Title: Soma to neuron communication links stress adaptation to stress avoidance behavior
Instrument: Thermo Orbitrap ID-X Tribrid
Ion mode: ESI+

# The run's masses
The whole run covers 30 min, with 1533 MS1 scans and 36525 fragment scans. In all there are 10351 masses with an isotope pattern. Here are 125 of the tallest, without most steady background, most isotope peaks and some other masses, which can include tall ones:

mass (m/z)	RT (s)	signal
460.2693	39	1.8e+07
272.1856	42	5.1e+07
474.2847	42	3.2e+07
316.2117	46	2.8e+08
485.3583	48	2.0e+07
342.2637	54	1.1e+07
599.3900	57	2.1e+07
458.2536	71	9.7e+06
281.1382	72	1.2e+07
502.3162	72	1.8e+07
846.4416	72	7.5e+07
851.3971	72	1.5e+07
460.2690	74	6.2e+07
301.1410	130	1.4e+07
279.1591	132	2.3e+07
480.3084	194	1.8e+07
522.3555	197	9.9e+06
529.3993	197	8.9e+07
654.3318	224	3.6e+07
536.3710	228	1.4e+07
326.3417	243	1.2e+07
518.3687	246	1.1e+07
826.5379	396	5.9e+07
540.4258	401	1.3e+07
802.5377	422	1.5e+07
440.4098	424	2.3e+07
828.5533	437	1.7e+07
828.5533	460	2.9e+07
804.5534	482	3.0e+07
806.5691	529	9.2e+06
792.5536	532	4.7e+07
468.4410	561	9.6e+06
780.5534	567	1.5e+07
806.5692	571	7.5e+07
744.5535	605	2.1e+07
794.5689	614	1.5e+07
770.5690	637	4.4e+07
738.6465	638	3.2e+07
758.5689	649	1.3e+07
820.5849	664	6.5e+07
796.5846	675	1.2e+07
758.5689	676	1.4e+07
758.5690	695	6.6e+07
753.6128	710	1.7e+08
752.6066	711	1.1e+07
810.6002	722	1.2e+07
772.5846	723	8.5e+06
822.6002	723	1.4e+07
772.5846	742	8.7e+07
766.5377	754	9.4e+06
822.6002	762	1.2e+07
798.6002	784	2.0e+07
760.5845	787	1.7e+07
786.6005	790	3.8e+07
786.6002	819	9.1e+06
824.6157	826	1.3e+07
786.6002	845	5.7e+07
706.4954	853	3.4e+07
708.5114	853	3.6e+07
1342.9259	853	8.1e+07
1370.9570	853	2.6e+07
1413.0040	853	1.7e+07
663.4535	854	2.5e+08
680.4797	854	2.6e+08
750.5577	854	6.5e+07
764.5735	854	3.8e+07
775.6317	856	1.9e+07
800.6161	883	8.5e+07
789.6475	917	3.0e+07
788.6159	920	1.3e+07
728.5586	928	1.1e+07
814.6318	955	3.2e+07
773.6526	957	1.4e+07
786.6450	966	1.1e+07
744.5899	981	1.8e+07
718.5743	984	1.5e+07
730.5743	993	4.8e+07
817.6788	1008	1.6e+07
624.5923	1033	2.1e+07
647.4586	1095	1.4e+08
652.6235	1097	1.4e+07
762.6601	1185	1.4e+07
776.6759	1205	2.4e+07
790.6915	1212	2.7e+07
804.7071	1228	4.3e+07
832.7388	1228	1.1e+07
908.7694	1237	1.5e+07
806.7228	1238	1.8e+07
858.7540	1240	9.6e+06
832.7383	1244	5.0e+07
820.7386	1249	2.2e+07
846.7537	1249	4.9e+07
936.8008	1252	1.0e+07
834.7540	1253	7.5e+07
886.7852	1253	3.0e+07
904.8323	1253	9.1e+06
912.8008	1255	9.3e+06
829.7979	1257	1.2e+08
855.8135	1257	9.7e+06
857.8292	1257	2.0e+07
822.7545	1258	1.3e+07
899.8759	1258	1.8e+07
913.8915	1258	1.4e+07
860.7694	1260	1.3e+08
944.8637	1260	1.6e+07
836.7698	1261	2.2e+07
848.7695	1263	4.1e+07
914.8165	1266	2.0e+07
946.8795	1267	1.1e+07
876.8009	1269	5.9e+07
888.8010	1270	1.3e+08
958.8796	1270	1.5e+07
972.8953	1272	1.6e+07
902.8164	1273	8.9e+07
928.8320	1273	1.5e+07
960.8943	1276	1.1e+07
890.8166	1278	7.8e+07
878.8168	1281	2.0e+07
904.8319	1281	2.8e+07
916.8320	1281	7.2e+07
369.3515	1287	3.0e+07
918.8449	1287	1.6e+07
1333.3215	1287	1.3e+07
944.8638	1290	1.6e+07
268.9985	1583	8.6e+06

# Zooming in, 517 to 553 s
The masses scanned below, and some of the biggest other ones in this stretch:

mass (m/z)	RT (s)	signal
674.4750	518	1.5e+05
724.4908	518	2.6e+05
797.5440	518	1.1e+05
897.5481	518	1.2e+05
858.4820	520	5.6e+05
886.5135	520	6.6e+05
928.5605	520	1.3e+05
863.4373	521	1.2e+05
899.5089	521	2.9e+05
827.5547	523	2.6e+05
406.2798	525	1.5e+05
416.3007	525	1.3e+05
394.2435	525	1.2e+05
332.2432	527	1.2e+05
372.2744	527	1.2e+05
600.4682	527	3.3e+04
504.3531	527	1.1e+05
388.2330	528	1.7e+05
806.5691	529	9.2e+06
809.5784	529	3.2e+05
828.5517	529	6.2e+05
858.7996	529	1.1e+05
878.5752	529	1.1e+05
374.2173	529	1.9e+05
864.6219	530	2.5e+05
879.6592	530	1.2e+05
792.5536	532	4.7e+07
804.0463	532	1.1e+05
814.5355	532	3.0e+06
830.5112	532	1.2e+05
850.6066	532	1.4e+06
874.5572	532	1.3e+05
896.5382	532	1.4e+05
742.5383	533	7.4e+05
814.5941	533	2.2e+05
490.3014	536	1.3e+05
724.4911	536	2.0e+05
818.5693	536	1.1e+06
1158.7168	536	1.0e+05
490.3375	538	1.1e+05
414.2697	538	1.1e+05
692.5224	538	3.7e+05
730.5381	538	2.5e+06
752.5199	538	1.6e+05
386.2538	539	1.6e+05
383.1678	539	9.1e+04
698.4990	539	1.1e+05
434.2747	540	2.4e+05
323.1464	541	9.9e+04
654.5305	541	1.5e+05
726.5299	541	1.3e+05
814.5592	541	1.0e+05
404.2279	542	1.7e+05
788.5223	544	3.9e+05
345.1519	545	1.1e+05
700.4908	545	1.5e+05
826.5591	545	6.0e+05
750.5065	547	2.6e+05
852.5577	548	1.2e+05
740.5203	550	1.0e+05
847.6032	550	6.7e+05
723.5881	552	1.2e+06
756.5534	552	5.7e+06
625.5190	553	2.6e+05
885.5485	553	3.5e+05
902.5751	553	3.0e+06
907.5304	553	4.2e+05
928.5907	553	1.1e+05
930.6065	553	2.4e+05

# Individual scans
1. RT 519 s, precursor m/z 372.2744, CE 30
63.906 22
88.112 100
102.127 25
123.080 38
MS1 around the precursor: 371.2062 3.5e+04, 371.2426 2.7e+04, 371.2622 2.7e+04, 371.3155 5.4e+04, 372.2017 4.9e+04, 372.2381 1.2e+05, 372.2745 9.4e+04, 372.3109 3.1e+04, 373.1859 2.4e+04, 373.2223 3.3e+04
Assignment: Ion formula C20H38NO5+; adduct and structure open. Confidence 0.96.
Peak assignments: m/z 88.112 C5H14N+; m/z 102.127 C6H16N+; m/z 123.080 C8H11O+

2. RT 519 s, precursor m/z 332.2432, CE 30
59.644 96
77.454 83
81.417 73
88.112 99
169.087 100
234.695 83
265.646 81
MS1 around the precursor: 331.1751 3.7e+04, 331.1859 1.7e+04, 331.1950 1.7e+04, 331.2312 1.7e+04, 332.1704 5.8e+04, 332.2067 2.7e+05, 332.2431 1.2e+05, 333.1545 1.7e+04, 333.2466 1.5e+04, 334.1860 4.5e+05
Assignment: Best ion formula, uncertain: C17H34NO5+. This scan alone may not settle the call. Much of the strong signal is not assigned to this ion. The spectrum may be mixed.

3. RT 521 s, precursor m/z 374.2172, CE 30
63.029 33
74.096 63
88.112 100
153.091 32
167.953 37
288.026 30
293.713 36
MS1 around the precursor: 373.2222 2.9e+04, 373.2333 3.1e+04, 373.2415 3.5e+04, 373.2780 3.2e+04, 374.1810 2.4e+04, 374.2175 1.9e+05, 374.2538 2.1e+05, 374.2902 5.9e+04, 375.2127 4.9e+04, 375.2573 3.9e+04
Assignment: Best ion formula, uncertain: C18H32NO7+. This scan alone may not settle the call. Confidence 0.84. The spectrum may be mixed.
Peak assignments: m/z 74.096 C4H12N+; m/z 88.112 C5H14N+; m/z 153.091 C9H13O2+

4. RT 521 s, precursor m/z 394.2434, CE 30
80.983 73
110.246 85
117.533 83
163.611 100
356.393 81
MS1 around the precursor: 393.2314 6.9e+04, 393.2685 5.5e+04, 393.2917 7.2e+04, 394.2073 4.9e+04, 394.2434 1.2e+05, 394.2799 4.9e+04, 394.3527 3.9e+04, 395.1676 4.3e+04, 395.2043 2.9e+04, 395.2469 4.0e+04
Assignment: Best ion formula, uncertain: C18H36NO8+. This ion alone may not settle the call. Much of the strong signal is not assigned to this ion. The spectrum may be mixed.

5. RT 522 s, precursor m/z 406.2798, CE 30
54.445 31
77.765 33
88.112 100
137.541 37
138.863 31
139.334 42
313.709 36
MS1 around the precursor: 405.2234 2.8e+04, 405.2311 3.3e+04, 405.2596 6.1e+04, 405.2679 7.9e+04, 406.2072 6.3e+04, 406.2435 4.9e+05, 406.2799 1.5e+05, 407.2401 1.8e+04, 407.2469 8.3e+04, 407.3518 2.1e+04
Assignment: Best ion formula, uncertain: C20H40NO7+. This ion alone may not settle the call. Much of the strong signal is not assigned to this ion. The spectrum may be mixed.

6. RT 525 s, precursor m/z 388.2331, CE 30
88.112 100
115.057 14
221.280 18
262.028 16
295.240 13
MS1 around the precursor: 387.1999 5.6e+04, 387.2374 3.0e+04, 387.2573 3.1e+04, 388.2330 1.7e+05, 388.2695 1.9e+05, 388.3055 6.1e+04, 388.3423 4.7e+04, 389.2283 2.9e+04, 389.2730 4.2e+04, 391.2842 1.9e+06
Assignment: Fragments with one fitting formula: 88.112 C5H14N+. No formula scored well. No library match. The spectrum may be mixed.

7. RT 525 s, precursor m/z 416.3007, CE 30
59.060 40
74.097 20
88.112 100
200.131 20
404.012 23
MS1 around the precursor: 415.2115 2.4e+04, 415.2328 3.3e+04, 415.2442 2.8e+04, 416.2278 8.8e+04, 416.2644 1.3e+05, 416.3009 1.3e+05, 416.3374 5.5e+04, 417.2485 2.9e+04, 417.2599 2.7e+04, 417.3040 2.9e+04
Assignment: Fragments with one fitting formula: 88.112 C5H14N+, 59.060 C2H7N2+. No formula scored well. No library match. The spectrum may be mixed.

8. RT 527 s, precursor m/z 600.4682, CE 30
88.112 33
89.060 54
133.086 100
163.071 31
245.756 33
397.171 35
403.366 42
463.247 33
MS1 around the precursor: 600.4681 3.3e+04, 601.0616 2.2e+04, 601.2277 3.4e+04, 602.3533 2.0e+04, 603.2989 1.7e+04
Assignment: Ion formula C30H66NO10+; adduct and structure open. Confidence 0.98.
Peak assignments: m/z 89.060 C4H9O2+; m/z 133.086 C6H13O3+

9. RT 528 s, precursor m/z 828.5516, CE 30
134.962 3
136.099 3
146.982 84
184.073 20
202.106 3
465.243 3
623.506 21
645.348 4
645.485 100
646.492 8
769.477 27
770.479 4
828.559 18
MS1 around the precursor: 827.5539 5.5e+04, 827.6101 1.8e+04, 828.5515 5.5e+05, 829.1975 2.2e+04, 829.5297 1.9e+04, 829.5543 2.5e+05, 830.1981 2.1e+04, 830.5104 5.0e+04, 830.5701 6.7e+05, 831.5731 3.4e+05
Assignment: Likely formula C46H80NO8P ([M+Na]+, ion C46H80NNaO8P+). Confidence 0.97. Likely class: Glycerophospholipids.
Peak assignments: m/z 146.982 C2H5NaO4P+; m/z 623.506 C44H65NO+•; m/z 769.477 C43H71NaO8P+ loss of C3H9N; m/z 828.559 precursor

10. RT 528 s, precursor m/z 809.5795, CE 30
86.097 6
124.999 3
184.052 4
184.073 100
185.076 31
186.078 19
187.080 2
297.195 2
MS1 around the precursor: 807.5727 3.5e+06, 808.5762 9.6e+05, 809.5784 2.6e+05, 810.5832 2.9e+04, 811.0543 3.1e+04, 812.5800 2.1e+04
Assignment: Best ion formula, uncertain: C45H82N2O8P+.
Peak assignments: m/z 86.097 C5H12N+; m/z 184.073 C5H15NO4P+

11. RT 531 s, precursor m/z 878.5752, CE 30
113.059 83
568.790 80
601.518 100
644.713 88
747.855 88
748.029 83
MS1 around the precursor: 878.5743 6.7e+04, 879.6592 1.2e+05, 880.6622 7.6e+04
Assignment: Fragments are those of a phosphatidylinositol. Mass fits PI 36:3, C45H81O13P, as [M+NH4]+.
Peak assignments: m/z 113.059 C6H9O2+; m/z 601.518 C39H69O4+

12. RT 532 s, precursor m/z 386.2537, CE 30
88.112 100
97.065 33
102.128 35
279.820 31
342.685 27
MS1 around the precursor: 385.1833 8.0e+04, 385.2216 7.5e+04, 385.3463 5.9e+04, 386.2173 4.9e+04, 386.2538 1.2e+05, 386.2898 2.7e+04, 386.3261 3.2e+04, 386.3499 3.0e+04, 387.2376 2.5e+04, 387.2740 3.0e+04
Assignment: Ion formula C20H36NO6+; adduct and structure open. Confidence 0.93.
Peak assignments: m/z 88.112 C5H14N+; m/z 97.065 C6H9O+; m/z 102.128 C6H16N+

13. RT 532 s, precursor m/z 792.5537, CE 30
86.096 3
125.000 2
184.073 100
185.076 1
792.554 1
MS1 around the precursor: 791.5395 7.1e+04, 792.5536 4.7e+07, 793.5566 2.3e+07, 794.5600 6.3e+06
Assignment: Best ion formula, uncertain: C45H79NO8P+.
Peak assignments: m/z 184.073 C5H15NO4P+; m/z 792.554 precursor

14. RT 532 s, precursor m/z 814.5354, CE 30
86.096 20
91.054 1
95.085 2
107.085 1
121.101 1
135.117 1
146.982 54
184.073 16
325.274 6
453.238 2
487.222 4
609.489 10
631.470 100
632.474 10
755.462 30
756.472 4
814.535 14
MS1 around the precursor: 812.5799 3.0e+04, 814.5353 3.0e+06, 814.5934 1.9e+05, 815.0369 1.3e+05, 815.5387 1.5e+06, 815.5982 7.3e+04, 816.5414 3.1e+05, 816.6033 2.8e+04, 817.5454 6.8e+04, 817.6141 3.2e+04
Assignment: Elutes with scan 13, and the two masses fit one molecule, C45H78NO8P, as [M+H]+ there and [M+Na]+ here. That would make the ion C45H78NNaO8P+.
Peak assignments: m/z 86.096 C5H12N+; m/z 146.982 C2H5NaO4P+; m/z 325.274 C20H37O3+; m/z 487.222 C25H37NaO6P+; m/z 755.462 C42H69NaO8P+ loss of C3H9N; m/z 814.535 precursor

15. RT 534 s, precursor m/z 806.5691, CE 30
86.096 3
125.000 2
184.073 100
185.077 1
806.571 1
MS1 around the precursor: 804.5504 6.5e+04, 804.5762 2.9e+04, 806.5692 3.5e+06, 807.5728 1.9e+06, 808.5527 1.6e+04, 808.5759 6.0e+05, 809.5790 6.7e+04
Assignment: Lipid PC 38:6 (C46H80NO8P, [M+H]+); chains and positions are not fixed. Confidence 0.96.
Peak assignments: m/z 184.073 C5H15NO4P+; m/z 806.571 precursor

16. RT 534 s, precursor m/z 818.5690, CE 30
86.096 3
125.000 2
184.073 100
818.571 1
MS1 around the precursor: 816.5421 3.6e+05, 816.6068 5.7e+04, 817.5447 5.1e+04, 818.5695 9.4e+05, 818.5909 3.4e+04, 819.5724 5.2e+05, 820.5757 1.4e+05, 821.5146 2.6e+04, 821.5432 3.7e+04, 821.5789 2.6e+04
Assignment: Likely formula C47H80NO8P ([M+H]+, ion C47H81NO8P+). Confidence 0.94. Likely class: Glycerophospholipids.
Peak assignments: m/z 184.073 C5H15NO4P+; m/z 818.571 precursor

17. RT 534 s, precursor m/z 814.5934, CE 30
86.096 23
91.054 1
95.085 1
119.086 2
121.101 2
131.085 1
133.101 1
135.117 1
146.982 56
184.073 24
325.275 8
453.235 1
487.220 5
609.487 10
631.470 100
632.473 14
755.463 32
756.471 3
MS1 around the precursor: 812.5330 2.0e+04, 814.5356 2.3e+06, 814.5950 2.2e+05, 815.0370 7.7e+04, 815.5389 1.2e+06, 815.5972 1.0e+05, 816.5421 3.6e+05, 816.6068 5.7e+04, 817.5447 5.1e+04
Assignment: Best ion formula, uncertain: C45H85NO9P+. Confidence 0.64. The spectrum may be mixed.
Peak assignments: m/z 86.096 C5H12N+; m/z 184.073 C5H15NO4P+; m/z 631.470 C35H68O7P+

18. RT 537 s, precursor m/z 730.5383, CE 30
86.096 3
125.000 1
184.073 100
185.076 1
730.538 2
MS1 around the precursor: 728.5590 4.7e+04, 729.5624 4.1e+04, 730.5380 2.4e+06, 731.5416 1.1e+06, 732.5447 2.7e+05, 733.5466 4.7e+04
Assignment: Ion formula C40H77NO8P+; adduct and structure open. Confidence 1.00. Likely class: Glycerophospholipids.
Peak assignments: m/z 184.073 C5H15NO4P+; m/z 730.538 precursor

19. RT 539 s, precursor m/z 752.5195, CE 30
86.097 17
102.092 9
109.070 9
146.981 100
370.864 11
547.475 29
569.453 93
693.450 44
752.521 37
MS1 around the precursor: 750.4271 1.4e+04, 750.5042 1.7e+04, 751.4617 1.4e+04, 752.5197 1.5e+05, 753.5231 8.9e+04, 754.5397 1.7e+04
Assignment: Likely formula C40H76NO8P ([M+Na]+, ion C40H76NNaO8P+). Confidence 0.97. Likely class: Glycerophospholipids.
Peak assignments: m/z 86.097 C5H12N+; m/z 102.092 C5H12NO+; m/z 146.981 C2H5NaO4P+; m/z 547.475 C38H61NO+•; m/z 752.521 precursor

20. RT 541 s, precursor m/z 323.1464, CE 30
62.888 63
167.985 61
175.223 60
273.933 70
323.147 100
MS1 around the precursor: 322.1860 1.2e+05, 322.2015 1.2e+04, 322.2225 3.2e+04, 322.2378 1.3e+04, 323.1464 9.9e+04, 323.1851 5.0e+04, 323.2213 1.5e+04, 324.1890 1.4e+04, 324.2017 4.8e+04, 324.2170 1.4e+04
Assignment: Best ion formula, uncertain: C15H24NaO6+. This ion alone may not settle the call. Much of the strong signal is not assigned to this ion.

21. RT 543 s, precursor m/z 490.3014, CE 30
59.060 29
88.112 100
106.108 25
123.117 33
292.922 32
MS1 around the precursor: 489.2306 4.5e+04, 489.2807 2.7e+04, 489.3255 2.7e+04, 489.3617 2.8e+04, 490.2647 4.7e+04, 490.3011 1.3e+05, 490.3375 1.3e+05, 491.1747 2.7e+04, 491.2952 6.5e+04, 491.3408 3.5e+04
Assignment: Fragments with one fitting formula: 123.117 C9H15+, 88.112 C5H14N+, 59.060 C2H7N2+. No formula scored well. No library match. The spectrum may be mixed.

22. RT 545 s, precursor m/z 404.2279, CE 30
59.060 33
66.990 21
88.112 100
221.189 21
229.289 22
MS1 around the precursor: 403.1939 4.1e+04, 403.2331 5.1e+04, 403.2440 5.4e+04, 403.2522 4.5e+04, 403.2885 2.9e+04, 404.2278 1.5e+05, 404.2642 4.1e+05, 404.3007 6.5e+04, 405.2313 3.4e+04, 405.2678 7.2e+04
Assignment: Fragments with one fitting formula: 88.112 C5H14N+, 59.060 C2H7N2+. No formula scored well. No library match. The spectrum may be mixed.

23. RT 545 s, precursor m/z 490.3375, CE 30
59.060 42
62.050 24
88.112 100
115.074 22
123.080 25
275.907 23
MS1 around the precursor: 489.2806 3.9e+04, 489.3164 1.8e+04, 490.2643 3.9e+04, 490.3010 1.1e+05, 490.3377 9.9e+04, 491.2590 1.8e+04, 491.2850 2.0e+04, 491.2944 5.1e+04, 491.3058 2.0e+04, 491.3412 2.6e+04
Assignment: Fragments with one fitting formula: 88.112 C5H14N+, 59.060 C2H7N2+. No formula scored well. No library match. The spectrum may be mixed.

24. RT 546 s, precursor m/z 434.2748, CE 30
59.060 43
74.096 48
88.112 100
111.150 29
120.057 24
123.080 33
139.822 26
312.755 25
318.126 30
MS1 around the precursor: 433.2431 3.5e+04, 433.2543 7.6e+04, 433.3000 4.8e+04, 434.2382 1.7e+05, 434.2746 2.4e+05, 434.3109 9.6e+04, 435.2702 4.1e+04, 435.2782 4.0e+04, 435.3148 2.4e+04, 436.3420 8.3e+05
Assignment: Fragments with one fitting formula: 123.080 C8H11O+, 88.112 C5H14N+, 74.096 C4H12N+, 59.060 C2H7N2+. No formula scored well. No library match. The spectrum may be mixed.

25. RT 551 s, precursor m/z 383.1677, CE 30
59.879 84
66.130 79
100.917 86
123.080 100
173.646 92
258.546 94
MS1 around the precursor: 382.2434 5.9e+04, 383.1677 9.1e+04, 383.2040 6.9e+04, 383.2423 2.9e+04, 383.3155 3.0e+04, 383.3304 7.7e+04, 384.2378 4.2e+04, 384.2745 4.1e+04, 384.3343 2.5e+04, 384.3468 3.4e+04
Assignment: Best ion formula, uncertain: C17H28NaO8+. This ion alone may not settle the call. The spectrum may be mixed.

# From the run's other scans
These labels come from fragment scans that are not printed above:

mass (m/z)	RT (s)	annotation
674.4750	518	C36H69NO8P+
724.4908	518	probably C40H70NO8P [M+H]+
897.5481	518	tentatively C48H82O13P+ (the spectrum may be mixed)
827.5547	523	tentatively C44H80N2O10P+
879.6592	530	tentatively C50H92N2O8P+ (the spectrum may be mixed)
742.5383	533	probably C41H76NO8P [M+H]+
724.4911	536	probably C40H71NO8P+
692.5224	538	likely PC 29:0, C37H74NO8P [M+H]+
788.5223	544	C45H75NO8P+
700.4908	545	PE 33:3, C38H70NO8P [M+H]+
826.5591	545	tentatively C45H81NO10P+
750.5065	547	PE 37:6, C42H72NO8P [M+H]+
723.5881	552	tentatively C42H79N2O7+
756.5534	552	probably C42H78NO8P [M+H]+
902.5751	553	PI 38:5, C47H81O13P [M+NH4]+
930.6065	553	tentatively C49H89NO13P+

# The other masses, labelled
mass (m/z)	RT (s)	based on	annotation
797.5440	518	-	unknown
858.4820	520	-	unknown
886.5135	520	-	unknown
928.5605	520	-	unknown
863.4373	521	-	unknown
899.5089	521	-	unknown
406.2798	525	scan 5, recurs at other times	tentatively C20H40NO7+ (the spectrum may be mixed) (perhaps background, or a peak's tail)
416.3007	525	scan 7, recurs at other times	unknown (perhaps background, or a peak's tail)
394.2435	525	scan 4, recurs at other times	tentatively C18H36NO8+ (the spectrum may be mixed) (perhaps background, or a peak's tail)
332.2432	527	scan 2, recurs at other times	tentatively C17H34NO5+ (the spectrum may be mixed) (perhaps background, or a peak's tail)
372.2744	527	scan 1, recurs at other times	C20H38NO5+ (perhaps background, or a peak's tail)
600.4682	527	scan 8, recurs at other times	C30H66NO10+ (perhaps background, or a peak's tail)
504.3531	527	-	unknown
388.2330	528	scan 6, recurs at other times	unknown (perhaps background, or a peak's tail)
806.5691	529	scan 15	PC 38:6, C46H80NO8P [M+H]+
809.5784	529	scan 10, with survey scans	probably an isotope peak of 806.5691, and not the ion that its scan alone suggests
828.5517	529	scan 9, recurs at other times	probably C46H80NO8P [M+Na]+ (perhaps background, or a peak's tail)
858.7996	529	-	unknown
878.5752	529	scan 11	PI 36:3, C45H81O13P [M+NH4]+
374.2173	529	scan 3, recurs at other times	tentatively C18H32NO7+ (the spectrum may be mixed) (perhaps background, or a peak's tail)
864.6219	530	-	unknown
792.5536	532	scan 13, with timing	probably [M+H]+ of the molecule that gives 814.5355 (C45H78NO8P)
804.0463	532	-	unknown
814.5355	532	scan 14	probably C45H78NO8P [M+Na]+
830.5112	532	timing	probably [M+K]+ of the molecule that gives 814.5355 (C45H78NO8P)
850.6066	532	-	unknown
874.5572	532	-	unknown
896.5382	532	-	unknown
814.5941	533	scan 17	tentatively C45H85NO9P+ (the spectrum may be mixed)
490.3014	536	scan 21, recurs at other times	unknown (perhaps background, or a peak's tail)
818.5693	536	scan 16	probably C47H80NO8P [M+H]+
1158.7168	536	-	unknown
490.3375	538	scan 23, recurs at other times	unknown (perhaps background, or a peak's tail)
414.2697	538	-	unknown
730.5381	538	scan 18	C40H77NO8P+
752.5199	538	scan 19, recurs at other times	probably C40H76NO8P [M+Na]+ (perhaps background, or a peak's tail)
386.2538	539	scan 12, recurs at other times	C20H36NO6+ (perhaps background, or a peak's tail)
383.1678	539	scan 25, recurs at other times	tentatively C17H28NaO8+ (the spectrum may be mixed) (perhaps background, or a peak's tail)
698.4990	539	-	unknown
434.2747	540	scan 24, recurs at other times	unknown (perhaps background, or a peak's tail)
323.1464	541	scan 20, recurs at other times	tentatively C15H24NaO6+ (the spectrum may be mixed) (perhaps background, or a peak's tail)
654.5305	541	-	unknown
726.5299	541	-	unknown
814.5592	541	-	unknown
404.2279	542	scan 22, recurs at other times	unknown (perhaps background, or a peak's tail)
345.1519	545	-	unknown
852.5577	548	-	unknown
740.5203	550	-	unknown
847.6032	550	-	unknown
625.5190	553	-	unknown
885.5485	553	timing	probably [M+H]+ of the molecule that gives 902.5751 (PI 38:5)
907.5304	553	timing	probably [M+Na]+ of the molecule that gives 902.5751 (PI 38:5)
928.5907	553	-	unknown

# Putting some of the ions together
- At 532 s, 3 masses probably come from one molecule, C45H78NO8P: 814.5355 [M+Na]+, 792.5536 [M+H]+ and 830.5112 [M+K]+.
- At 553 s, 3 masses probably come from one molecule, PI 38:5 (C47H81O13P): 902.5751 [M+NH4]+, 885.5485 [M+H]+ and 907.5304 [M+Na]+.